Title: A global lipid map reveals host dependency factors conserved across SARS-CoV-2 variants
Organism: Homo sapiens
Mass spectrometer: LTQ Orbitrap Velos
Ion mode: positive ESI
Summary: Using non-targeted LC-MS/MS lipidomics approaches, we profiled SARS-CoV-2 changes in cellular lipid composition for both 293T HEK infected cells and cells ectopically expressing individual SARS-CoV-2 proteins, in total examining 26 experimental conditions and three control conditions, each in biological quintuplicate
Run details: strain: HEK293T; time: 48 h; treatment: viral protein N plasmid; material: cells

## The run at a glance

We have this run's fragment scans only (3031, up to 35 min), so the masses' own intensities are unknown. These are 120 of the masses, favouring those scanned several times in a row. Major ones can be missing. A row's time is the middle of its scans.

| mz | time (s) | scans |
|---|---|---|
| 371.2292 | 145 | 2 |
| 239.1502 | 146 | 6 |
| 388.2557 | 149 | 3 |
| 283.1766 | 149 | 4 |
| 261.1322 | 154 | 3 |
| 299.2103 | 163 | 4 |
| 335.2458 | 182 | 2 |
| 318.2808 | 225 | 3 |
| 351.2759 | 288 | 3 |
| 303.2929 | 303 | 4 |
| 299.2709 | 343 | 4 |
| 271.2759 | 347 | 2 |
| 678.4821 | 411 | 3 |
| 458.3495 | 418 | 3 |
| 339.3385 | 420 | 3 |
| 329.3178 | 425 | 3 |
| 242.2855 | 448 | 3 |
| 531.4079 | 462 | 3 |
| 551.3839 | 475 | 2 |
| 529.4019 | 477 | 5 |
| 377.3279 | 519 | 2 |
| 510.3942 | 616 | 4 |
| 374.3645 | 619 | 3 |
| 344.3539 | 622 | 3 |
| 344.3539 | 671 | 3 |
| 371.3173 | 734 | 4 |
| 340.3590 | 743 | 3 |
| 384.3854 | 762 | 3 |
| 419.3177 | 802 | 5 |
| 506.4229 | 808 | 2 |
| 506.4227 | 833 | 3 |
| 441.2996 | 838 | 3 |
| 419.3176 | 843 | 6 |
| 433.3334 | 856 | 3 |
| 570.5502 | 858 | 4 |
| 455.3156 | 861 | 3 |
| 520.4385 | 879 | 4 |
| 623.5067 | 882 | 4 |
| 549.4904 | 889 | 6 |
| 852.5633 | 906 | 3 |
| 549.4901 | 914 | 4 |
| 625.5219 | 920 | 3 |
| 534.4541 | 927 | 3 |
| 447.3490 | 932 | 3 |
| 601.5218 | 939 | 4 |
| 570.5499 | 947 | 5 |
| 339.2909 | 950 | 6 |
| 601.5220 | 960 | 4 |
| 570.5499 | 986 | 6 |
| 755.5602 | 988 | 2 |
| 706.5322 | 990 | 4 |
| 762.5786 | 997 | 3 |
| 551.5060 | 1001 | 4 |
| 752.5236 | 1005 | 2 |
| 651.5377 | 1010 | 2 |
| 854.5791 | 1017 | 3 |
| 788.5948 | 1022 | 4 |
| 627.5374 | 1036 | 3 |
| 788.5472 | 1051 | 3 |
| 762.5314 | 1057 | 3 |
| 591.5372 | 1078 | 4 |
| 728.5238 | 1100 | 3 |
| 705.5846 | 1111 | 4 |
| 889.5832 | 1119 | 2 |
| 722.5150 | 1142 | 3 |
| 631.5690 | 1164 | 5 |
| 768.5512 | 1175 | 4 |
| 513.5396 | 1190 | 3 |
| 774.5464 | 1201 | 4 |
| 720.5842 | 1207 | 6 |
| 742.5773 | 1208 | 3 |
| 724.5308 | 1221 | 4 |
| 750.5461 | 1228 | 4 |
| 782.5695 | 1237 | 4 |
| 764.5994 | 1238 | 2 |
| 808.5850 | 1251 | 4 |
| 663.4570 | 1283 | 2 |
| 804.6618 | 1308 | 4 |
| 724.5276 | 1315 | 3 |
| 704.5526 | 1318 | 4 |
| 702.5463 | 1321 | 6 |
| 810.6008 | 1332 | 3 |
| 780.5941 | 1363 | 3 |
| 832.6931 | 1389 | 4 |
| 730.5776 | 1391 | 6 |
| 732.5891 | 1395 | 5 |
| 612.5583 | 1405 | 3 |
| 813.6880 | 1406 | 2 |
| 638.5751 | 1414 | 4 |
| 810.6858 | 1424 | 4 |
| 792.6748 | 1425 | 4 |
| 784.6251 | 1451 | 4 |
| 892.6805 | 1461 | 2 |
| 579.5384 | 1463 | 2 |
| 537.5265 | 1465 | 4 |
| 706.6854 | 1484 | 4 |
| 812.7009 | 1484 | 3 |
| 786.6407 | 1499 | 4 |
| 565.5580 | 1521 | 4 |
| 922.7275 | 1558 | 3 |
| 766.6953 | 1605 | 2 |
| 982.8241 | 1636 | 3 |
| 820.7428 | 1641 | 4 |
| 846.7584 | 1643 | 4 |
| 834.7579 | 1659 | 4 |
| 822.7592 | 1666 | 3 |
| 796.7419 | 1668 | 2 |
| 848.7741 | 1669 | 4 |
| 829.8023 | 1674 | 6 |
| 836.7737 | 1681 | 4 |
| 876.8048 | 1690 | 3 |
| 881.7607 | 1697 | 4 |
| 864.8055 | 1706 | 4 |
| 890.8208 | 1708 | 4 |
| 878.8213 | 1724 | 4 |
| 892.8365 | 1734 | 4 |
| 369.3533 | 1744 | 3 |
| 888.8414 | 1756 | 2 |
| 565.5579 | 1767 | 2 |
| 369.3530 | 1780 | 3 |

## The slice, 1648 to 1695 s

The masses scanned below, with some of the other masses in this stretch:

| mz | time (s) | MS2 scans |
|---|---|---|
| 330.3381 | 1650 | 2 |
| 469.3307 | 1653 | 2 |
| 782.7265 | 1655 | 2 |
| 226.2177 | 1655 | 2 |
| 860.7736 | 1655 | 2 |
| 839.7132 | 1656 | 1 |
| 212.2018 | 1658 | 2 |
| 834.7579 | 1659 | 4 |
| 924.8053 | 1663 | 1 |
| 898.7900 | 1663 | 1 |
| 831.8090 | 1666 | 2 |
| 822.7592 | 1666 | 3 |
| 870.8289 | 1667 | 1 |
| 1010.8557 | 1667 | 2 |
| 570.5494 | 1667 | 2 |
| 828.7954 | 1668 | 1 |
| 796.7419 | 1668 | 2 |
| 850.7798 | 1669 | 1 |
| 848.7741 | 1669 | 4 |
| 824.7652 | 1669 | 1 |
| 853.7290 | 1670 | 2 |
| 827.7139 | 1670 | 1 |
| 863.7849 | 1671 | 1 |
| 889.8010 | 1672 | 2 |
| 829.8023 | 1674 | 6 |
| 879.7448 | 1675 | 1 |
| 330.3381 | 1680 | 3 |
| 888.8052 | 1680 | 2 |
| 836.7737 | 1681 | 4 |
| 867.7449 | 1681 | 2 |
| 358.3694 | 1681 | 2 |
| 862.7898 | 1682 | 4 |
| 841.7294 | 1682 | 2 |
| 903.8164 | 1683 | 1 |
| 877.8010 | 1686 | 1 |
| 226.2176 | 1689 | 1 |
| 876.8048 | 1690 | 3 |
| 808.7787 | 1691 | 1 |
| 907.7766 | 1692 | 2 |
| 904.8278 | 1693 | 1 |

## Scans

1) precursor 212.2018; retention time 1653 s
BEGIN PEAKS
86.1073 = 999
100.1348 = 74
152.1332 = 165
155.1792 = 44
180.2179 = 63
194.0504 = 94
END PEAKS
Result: Best ion formula, uncertain: C13H26NO+. Some main peaks are unassigned, so the spectrum may be mixed.

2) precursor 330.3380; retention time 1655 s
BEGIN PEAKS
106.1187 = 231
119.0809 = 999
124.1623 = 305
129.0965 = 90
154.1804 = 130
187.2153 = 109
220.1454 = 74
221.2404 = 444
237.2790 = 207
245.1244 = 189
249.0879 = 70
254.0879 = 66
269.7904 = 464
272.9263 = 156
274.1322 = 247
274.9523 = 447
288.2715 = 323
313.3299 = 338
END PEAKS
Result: Best ion formula, uncertain: C20H44NO2+. Some main peaks are unassigned, so the spectrum may be mixed.

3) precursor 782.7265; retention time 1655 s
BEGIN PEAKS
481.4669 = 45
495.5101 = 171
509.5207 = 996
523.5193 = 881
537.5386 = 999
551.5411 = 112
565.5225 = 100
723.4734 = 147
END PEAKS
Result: Best ion formula, uncertain: C48H96NO6+. A better scan would help confirm this.

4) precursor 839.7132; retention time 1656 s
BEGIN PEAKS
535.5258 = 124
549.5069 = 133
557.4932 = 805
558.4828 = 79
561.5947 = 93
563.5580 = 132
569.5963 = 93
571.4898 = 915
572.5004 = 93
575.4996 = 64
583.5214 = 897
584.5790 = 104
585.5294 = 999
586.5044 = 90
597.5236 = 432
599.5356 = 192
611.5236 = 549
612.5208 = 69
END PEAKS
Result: Best ion formula, uncertain: C52H96NaO6+.

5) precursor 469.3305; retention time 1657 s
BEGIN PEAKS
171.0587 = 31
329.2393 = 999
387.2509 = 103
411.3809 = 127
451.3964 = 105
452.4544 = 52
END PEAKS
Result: Best ion formula, uncertain: C28H46NaO4+. A better scan would help confirm this. Some main peaks are unassigned, so the spectrum may be mixed.

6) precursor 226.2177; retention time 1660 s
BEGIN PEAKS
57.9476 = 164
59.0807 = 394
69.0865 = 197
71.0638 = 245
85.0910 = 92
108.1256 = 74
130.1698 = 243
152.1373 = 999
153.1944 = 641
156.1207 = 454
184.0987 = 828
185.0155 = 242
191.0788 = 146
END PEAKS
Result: Best ion formula, uncertain: C14H28NO+. A better scan would help confirm this. Some main peaks are unassigned, so the spectrum may be mixed.

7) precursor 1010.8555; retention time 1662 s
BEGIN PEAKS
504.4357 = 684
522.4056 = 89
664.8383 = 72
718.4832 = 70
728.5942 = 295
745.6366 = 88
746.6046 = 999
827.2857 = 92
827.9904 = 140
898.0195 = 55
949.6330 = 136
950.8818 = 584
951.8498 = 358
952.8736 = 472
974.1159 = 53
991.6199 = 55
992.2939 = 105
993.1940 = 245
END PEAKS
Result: Best ion formula, uncertain: C60H117NO8P+.

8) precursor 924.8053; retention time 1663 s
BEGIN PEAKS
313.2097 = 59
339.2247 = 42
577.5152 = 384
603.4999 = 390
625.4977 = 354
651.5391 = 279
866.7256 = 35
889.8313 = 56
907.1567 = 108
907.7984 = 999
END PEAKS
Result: Ion formula C59H106NO6+; adduct and structure open.

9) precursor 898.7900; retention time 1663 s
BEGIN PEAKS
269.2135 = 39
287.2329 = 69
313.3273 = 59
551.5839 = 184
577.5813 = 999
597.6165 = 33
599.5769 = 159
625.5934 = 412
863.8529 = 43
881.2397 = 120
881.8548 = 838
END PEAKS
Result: Ion formula C57H104NO6+; adduct and structure open. A better scan would help confirm this.
Peak formulas, by exact mass:
625.5934 C43H77O2+

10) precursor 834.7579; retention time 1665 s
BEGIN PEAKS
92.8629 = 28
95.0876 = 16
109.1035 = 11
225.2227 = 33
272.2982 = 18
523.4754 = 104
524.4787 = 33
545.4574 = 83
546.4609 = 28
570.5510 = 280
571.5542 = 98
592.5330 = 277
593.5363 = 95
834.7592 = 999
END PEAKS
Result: Best ion formula, uncertain: C52H100NO6+. A better scan would help confirm this.

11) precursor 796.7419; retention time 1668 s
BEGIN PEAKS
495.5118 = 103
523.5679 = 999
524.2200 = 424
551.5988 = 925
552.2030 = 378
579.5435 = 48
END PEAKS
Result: Best ion formula, uncertain: C49H98NO6+.

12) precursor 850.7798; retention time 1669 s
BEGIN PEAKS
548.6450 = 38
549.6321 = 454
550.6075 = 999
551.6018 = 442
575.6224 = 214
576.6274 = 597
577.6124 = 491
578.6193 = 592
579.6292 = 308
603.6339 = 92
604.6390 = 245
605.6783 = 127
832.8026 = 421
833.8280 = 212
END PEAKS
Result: Best ion formula, uncertain: C53H102NO6+. The selected precursor is its M+2 isotope peak.

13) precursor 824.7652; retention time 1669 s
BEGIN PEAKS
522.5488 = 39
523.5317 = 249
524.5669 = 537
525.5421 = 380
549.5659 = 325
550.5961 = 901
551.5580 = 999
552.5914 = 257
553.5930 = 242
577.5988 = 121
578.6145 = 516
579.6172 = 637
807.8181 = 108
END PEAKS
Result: Best ion formula, uncertain: C51H100NO6+. The selected precursor is its M+2 isotope peak.

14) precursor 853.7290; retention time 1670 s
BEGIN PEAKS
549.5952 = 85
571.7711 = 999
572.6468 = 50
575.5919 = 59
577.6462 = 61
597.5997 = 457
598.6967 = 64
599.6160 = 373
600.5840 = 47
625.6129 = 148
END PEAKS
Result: Ion formula C53H98NaO6+; adduct and structure open. A better scan would help confirm this.

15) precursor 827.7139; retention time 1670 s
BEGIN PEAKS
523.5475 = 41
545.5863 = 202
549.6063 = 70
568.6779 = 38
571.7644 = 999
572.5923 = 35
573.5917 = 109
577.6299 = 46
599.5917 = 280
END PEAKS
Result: Ion formula C51H96NaO6+; adduct and structure open. A better scan would help confirm this. Some main peaks are unassigned, so the spectrum may be mixed.

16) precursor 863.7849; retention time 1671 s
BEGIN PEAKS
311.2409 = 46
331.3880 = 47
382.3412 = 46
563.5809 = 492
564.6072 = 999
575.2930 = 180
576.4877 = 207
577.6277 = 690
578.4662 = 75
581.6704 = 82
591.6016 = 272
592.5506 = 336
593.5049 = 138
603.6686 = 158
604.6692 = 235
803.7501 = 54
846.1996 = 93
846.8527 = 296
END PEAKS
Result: Best ion formula, uncertain: C53H103N2O6+. Another ion of the same compound would help confirm this.

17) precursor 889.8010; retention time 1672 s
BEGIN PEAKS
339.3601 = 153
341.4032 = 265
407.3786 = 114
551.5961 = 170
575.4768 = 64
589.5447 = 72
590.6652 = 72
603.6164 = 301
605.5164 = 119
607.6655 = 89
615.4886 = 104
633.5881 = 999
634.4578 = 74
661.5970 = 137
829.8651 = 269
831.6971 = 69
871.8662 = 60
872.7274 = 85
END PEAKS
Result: Best ion formula, uncertain: C55H105N2O6+. Another ion of the same compound would help confirm this.

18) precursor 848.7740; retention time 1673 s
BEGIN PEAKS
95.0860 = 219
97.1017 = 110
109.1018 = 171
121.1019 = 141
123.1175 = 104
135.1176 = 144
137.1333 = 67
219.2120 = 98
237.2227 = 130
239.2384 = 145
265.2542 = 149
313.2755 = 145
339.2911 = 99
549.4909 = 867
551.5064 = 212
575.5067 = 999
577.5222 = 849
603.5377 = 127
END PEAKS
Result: Lipid: TG 50:2 (C53H98O6, [M+NH4]+). Only the total of carbons and double bonds is known.
Peak formulas, by exact mass:
603.5377 C39H71O4+
577.5222 C37H69O4+
575.5067 C37H67O4+
551.5064 C35H67O4+
549.4909 C35H65O4+
339.2911 C21H39O3+
313.2755 C19H37O3+
265.2542 C18H33O+
239.2384 C16H31O+
237.2227 C16H29O+
219.2120 C16H27+
137.1333 C10H17+
135.1176 C10H15+
123.1175 C9H15+
121.1019 C9H13+
109.1018 C8H13+
97.1017 C7H13+
95.0860 C7H11+

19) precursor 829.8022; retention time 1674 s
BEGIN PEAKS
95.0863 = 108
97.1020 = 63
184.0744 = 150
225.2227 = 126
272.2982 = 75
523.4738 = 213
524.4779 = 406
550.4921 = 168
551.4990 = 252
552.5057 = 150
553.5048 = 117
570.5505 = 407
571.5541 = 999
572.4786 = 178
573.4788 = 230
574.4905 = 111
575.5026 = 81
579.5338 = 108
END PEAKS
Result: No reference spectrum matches. No formula scored well. Small ions: 97.1020 C7H13+, 95.0863 C7H11+.

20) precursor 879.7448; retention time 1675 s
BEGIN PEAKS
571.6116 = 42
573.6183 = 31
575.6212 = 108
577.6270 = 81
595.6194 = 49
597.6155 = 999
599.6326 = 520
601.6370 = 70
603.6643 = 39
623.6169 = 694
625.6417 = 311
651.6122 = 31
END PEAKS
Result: Ion formula C55H100NaO6+; adduct and structure open. A better scan would help confirm this.

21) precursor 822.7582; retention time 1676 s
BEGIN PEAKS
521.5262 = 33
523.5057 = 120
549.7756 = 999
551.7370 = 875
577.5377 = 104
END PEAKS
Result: Best ion formula, uncertain: C51H100NO6+. Some main peaks are unassigned, so the spectrum may be mixed.

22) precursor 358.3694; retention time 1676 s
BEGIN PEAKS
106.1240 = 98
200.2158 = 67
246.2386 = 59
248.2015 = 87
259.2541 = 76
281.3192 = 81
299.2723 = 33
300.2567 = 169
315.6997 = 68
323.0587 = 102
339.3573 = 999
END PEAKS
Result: Best ion formula, uncertain: C22H48NO2+. Some main peaks are unassigned, so the spectrum may be mixed.

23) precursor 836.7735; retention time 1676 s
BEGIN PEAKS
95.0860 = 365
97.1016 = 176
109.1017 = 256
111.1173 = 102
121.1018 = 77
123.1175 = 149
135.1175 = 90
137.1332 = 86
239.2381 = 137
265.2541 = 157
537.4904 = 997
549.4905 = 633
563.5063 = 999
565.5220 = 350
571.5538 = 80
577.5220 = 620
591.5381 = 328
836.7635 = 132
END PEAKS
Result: [M+NH4]+ of TG 49:1, C52H98O6 (rule-based lipid annotation).
Peak formulas, by exact mass:
591.5381 C38H71O4+
577.5220 C37H69O4+
565.5220 C36H69O4+
563.5063 C36H67O4+
549.4905 C35H65O4+
537.4904 C34H65O4+
265.2541 C18H33O+
239.2381 C16H31O+
137.1332 C10H17+
135.1175 C10H15+
123.1175 C9H15+
121.1018 C9H13+
111.1173 C8H15+
109.1017 C8H13+
97.1016 C7H13+
95.0860 C7H11+

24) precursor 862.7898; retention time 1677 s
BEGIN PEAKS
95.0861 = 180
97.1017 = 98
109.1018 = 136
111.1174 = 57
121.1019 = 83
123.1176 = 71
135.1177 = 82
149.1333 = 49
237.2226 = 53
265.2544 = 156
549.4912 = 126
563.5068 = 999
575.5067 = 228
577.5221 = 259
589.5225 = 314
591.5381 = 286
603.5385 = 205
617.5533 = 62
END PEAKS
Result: triacylglycerol; TG 51:2; C54H100O6; [M+NH4]+. Sum composition; the individual chains are not resolved.
Peak formulas, by exact mass:
617.5533 C40H73O4+
603.5385 C39H71O4+
591.5381 C38H71O4+
589.5225 C38H69O4+
577.5221 C37H69O4+
575.5067 C37H67O4+
563.5068 C36H67O4+
549.4912 C35H65O4+
265.2544 C18H33O+
237.2226 C16H29O+
149.1333 C11H17+
135.1177 C10H15+
123.1176 C9H15+
121.1019 C9H13+
111.1174 C8H15+
109.1018 C8H13+
97.1017 C7H13+
95.0861 C7H11+

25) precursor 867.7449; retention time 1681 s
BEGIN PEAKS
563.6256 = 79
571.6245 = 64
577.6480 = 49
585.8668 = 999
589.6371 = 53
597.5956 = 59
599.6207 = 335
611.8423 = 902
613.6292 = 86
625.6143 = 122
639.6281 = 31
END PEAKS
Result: Comes out with scan 24, and together they fit one molecule, C54H100O6, as [M+NH4]+ there and [M+Na]+ here. So this ion is probably C54H100NaO6+.

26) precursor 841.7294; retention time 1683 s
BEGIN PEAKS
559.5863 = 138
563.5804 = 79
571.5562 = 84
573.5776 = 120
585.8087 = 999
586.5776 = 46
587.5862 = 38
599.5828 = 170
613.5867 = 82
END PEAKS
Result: Appears at about the same time as scan 23, and together they fit one molecule, C52H98O6, as [M+NH4]+ there and [M+Na]+ here. That would make the ion C52H98NaO6+.

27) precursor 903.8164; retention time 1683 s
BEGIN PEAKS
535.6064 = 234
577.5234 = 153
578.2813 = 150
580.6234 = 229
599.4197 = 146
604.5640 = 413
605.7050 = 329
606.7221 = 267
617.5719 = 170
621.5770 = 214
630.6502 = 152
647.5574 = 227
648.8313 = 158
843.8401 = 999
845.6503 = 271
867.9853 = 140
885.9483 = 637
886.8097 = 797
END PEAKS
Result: Best ion formula, uncertain: C56H107N2O6+. Another ion of the same compound would help confirm this.

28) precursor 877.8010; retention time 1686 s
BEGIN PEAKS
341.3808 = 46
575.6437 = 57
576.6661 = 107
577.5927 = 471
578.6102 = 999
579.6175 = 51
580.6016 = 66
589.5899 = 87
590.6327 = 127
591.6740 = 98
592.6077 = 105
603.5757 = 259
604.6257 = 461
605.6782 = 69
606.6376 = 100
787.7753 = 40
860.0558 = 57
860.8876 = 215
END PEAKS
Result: Best ion formula, uncertain: C54H105N2O6+. A better scan would help confirm this.

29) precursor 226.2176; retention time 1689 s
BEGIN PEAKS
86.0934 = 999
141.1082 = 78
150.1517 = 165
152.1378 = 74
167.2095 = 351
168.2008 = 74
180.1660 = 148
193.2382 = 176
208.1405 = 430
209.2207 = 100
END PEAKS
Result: Best ion formula, uncertain: C14H28NO+. A better scan would help confirm this. Some main peaks are unassigned, so the spectrum may be mixed.

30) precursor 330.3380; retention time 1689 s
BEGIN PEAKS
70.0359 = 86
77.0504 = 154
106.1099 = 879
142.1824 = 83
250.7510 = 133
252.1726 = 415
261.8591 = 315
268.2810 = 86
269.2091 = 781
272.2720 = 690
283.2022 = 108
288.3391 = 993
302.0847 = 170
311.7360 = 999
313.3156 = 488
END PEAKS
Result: Best ion formula, uncertain: C20H44NO2+. Some main peaks are unassigned, so the spectrum may be mixed.

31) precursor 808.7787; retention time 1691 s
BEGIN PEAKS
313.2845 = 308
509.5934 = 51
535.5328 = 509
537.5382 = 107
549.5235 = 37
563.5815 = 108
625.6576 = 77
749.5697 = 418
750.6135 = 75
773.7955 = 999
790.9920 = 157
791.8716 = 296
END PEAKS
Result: Best ion formula, uncertain: C51H102NO5+. Some main peaks are unassigned, so the spectrum may be mixed.

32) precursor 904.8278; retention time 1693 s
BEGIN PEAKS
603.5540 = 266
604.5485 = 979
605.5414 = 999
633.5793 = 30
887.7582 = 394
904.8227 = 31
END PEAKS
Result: Ion formula C57H108NO6+; adduct and structure open. The selected precursor is its M+2 isotope peak.

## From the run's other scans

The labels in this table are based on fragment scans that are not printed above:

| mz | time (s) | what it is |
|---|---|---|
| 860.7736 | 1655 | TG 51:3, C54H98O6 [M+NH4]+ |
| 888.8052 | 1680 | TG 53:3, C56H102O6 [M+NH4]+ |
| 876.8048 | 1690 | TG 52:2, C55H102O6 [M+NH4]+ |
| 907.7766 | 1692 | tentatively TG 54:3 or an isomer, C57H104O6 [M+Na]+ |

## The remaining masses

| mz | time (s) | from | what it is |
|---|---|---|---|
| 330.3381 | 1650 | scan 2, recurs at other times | tentatively C20H44NO2+ (the spectrum may be mixed) (perhaps background, or a peak's tail) |
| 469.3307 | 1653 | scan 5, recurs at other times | tentatively C28H46NaO4+ (the spectrum may be mixed) (perhaps background, or a peak's tail) |
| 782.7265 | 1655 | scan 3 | tentatively C48H96NO6+ |
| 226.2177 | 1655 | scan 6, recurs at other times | tentatively C14H28NO+ (the spectrum may be mixed) (perhaps background, or a peak's tail) |
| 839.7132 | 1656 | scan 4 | tentatively C52H96NaO6+ |
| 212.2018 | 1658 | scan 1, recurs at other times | tentatively C13H26NO+ (the spectrum may be mixed) (perhaps background, or a peak's tail) |
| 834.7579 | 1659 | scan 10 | tentatively C52H100NO6+ |
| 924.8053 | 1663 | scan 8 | probably C59H106NO6+ |
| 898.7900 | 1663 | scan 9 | probably C57H104NO6+ |
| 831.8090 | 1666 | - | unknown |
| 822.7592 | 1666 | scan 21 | tentatively C51H100NO6+ (the spectrum may be mixed) |
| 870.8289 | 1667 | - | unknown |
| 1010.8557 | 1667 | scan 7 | tentatively C60H117NO8P+ |
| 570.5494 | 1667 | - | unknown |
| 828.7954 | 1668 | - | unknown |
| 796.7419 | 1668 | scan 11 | tentatively C49H98NO6+ |
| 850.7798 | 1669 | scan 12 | perhaps an isotope peak of C53H102NO6+ |
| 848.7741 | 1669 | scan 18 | TG 50:2, C53H98O6 [M+NH4]+ |
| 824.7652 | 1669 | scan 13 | perhaps an isotope peak of C51H100NO6+ |
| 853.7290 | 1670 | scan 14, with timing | probably [M+Na]+ of the molecule that gives 848.7741 (TG 50:2) |
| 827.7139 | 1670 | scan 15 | probably C51H96NaO6+ (the spectrum may be mixed) |
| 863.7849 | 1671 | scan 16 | tentatively C53H103N2O6+ |
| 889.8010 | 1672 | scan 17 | tentatively C55H105N2O6+ |
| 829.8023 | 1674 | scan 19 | unknown |
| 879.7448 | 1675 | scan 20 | probably C55H100NaO6+ |
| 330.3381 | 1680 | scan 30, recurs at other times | tentatively C20H44NO2+ (the spectrum may be mixed) (perhaps background, or a peak's tail) |
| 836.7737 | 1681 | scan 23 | TG 49:1, C52H98O6 [M+NH4]+ |
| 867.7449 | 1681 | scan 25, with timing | probably [M+Na]+ of the molecule that gives 862.7898 (TG 51:2) |
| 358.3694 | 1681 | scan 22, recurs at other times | tentatively C22H48NO2+ (the spectrum may be mixed) (perhaps background, or a peak's tail) |
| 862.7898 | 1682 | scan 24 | TG 51:2, C54H100O6 [M+NH4]+ |
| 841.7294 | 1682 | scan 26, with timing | probably [M+Na]+ of the molecule that gives 836.7737 (TG 49:1) |
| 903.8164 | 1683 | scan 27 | tentatively C56H107N2O6+ |
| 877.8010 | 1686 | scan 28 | tentatively C54H105N2O6+ |
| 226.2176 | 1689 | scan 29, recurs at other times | tentatively C14H28NO+ (the spectrum may be mixed) (perhaps background, or a peak's tail) |
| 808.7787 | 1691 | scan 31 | tentatively C51H102NO5+ (the spectrum may be mixed) |
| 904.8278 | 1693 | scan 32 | perhaps an isotope peak of C57H108NO6+ |

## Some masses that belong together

- At 1669 s, 2 masses probably come from one molecule, TG 50:2 (C53H98O6): 848.7741 [M+NH4]+ and 853.7290 [M+Na]+.
- At 1681 s, 2 masses probably come from one molecule, TG 49:1 (C52H98O6): 836.7737 [M+NH4]+ and 841.7294 [M+Na]+.
- At 1682 s, 2 masses probably come from one molecule, TG 51:2 (C54H100O6): 862.7898 [M+NH4]+ and 867.7449 [M+Na]+.